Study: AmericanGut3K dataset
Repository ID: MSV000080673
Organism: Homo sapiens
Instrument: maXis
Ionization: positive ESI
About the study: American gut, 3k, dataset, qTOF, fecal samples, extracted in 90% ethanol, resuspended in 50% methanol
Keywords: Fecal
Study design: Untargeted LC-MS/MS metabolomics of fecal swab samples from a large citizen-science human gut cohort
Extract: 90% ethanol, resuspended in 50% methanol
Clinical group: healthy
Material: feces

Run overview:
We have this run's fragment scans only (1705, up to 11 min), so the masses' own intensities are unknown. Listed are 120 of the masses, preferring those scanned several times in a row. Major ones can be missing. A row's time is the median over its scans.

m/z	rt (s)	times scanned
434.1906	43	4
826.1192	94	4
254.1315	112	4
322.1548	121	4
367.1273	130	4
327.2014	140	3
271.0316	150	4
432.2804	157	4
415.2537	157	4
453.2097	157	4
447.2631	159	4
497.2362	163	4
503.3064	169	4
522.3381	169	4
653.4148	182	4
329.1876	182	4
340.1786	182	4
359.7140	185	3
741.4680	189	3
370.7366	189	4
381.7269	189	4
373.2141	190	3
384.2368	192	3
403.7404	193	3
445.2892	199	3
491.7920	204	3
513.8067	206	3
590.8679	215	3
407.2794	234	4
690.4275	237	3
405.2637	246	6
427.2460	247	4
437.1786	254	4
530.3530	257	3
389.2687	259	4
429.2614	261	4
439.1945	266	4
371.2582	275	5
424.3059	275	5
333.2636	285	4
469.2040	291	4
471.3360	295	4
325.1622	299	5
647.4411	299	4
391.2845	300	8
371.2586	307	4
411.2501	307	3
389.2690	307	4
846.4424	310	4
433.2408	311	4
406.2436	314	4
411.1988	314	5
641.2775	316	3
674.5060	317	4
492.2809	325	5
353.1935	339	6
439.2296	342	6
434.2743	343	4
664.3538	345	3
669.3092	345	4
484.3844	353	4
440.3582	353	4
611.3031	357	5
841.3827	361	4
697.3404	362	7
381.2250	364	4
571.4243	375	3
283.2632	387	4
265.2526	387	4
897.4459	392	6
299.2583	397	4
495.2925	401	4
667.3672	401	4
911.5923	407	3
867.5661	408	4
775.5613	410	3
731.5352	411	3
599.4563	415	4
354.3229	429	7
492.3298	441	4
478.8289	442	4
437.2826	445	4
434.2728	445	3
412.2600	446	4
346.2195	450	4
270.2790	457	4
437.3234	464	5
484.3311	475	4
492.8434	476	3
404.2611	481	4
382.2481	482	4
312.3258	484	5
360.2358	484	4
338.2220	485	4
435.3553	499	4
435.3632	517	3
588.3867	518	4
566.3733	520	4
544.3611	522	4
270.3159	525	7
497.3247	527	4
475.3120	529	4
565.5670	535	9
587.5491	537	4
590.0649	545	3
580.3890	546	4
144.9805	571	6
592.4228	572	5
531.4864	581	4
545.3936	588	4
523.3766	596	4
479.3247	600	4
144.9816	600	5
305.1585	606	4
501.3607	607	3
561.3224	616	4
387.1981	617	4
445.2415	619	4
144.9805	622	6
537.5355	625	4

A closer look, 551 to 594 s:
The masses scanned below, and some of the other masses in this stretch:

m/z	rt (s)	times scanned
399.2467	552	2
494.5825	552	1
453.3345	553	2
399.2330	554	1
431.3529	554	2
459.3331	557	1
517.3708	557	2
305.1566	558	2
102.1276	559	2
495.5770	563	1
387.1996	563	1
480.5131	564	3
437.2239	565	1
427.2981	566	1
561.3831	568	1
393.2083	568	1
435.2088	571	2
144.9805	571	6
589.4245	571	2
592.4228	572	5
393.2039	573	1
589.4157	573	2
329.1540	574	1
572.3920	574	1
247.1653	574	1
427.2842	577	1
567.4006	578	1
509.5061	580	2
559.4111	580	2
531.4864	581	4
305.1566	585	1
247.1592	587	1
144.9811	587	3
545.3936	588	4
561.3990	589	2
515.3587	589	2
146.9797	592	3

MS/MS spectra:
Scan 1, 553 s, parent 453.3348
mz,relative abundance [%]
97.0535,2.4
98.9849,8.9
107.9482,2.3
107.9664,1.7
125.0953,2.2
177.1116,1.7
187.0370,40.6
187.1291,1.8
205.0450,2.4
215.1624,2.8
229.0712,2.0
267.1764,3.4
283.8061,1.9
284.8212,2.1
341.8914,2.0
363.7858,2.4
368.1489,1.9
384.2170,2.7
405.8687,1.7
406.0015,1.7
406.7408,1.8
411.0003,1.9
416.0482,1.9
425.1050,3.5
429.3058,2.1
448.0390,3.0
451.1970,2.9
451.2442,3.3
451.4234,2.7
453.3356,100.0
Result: Best ion formula, uncertain: C30H45O3+.

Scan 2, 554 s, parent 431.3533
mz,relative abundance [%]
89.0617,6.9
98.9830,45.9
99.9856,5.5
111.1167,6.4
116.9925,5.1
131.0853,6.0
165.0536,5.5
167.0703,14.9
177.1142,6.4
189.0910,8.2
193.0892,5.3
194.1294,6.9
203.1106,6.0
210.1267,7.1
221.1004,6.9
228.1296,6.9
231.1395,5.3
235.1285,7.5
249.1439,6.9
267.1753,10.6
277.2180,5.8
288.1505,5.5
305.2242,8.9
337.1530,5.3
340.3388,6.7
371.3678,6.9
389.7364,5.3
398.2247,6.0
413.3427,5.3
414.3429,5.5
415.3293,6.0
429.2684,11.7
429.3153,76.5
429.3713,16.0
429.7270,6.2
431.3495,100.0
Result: Best ion formula, uncertain: C28H47O3+. A better scan would help confirm this.

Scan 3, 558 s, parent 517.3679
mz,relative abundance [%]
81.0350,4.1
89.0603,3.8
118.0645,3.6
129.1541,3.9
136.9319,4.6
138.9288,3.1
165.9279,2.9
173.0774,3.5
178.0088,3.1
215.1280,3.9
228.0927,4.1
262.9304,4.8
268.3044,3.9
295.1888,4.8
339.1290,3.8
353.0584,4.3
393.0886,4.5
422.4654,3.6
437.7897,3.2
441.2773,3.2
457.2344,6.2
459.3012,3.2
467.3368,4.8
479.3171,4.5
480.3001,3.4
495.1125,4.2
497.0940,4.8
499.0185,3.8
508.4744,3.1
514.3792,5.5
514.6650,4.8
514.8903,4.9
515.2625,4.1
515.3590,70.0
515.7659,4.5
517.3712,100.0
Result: Low-mass fragments fit 118.0645 C8H8N+, 89.0603 C4H9O2+.

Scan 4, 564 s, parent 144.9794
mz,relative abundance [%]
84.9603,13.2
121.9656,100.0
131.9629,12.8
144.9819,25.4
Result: Reads as inorganic or metal-containing ion. A better scan would help confirm this.

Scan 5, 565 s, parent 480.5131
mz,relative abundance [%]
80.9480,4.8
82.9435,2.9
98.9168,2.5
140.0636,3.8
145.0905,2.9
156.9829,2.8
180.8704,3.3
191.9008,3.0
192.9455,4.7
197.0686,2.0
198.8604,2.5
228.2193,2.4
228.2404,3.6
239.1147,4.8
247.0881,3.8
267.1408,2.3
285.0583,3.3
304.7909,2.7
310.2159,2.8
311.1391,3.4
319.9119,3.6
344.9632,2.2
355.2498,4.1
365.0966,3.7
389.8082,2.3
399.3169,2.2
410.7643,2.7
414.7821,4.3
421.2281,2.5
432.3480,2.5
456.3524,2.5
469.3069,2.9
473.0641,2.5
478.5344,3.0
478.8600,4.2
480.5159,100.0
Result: Best ion formula, uncertain: C32H66NO+. A better scan would help confirm this.

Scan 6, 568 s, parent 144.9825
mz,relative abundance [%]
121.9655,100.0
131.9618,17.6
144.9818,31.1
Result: Best ion formula, uncertain: C2H7ClO3P+. A better scan would help confirm this. Much of the strong signal is not assigned to this ion.

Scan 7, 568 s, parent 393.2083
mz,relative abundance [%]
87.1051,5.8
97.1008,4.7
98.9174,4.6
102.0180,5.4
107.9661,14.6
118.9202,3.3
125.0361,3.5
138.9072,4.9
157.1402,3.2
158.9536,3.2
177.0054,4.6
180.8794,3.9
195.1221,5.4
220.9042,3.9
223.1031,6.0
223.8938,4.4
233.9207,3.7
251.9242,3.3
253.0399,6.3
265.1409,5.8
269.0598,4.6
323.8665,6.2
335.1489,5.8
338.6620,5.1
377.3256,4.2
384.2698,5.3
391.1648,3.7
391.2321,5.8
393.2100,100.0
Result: Low-mass fragments fit 102.0180 C3H4NO3+, 97.1008 C7H13+.

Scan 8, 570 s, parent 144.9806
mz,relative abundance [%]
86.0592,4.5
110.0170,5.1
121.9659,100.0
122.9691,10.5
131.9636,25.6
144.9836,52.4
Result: Reads as inorganic or metal-containing ion.

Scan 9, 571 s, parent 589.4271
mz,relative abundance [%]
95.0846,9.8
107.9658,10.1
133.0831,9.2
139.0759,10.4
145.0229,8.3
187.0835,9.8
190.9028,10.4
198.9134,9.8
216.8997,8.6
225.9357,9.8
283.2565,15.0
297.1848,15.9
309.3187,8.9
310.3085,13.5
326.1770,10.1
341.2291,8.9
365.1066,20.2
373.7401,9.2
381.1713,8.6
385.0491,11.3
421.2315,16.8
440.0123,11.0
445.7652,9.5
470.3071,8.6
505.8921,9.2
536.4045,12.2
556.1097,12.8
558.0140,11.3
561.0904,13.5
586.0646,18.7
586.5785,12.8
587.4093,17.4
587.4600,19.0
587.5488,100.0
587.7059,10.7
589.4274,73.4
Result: Low-mass fragments fit 139.0759 C8H11O2+, 95.0846 C7H11+.

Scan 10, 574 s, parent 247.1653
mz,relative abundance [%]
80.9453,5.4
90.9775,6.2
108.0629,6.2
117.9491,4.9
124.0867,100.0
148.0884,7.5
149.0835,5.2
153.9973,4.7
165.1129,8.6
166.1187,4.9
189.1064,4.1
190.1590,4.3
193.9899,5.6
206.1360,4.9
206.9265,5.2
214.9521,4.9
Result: Best ion formula, uncertain: C12H19N6+. A better scan would help confirm this.
Peak assignments:
  124.0867 = C6H10N3+
  165.1129 = C8H13N4+ (C4H6N2 lost)

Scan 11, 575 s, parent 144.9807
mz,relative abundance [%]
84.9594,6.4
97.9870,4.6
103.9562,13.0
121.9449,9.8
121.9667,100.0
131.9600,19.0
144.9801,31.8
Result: Reads as inorganic or metal-containing ion.

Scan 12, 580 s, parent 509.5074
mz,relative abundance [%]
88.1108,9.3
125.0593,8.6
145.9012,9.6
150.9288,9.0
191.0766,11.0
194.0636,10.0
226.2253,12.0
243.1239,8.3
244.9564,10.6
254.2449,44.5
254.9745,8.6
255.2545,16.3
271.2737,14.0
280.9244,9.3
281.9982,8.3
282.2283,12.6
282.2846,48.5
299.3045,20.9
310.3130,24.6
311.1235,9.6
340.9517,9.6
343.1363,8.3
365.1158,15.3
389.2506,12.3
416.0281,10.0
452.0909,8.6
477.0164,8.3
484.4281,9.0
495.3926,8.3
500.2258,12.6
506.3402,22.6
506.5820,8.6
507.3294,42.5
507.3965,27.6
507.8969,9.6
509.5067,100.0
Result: Best ion formula, uncertain: C32H65N2O2+. A better scan would help confirm this.

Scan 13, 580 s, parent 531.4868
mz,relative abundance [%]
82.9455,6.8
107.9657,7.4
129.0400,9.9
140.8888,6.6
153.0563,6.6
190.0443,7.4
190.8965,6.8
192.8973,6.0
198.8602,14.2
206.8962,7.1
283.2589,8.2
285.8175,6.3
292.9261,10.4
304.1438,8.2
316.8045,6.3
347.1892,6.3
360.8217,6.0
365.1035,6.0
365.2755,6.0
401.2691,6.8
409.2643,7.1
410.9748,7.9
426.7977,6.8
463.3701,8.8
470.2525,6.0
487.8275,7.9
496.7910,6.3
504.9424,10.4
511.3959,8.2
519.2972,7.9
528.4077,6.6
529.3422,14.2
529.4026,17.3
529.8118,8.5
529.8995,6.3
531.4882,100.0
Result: Best ion formula, uncertain: C32H64N2NaO2+. This ion alone may not settle the call.

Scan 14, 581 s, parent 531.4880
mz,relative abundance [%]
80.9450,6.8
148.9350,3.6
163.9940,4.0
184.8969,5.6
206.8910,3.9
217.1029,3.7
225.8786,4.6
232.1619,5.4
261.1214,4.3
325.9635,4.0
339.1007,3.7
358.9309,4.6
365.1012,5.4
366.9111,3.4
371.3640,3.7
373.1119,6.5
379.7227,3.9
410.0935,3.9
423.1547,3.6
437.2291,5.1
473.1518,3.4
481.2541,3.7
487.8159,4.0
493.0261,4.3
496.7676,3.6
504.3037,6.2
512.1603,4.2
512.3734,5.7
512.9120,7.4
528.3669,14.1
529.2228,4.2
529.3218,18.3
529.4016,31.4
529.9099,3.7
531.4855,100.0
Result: Best ion formula, uncertain: C32H64N2NaO2+. This ion alone may not settle the call.

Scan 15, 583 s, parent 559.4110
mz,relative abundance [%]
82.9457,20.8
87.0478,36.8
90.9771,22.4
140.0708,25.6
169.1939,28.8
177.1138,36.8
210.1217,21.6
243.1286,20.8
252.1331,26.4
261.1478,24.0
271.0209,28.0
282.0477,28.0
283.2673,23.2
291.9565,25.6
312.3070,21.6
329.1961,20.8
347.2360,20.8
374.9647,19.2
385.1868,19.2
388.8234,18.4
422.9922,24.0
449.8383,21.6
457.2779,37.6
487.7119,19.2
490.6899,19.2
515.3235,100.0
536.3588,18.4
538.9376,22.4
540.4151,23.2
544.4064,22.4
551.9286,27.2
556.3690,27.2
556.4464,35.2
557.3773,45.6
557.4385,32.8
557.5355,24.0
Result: Low-mass fragments fit 169.1939 C12H25+, 140.0708 C7H10NO2+.

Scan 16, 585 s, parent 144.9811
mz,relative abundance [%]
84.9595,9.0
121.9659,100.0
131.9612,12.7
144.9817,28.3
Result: Reads as inorganic or metal-containing ion.

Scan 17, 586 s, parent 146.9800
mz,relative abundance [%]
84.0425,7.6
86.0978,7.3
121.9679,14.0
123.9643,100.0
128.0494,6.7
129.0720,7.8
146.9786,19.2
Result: Reads as inorganic or metal-containing ion.

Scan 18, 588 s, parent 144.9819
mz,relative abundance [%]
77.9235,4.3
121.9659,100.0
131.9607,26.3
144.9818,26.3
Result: Reads as inorganic or metal-containing ion.

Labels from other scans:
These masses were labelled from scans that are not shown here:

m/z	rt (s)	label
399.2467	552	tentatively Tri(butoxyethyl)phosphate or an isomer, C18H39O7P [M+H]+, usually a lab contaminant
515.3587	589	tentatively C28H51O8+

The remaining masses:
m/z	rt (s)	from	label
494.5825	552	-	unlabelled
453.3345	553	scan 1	tentatively C30H45O3+
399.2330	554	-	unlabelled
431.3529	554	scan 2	tentatively C28H47O3+
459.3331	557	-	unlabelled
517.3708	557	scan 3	unlabelled
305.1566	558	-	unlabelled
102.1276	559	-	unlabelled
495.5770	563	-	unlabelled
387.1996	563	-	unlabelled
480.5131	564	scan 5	tentatively C32H66NO+
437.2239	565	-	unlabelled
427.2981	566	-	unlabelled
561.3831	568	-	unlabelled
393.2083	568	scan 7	unlabelled
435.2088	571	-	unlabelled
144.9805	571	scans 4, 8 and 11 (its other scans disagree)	probably an inorganic or metal-containing ion
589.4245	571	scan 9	unlabelled
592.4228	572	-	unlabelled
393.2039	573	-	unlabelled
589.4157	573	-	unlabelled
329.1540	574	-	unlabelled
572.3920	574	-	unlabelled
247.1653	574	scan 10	tentatively C12H19N6+
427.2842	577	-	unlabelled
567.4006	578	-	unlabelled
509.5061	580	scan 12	tentatively C32H65N2O2+
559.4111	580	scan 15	unlabelled
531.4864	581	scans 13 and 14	tentatively C32H64N2NaO2+
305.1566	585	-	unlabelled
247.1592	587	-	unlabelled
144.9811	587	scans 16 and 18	probably an inorganic or metal-containing ion
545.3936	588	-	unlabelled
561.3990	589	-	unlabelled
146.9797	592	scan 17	probably an inorganic or metal-containing ion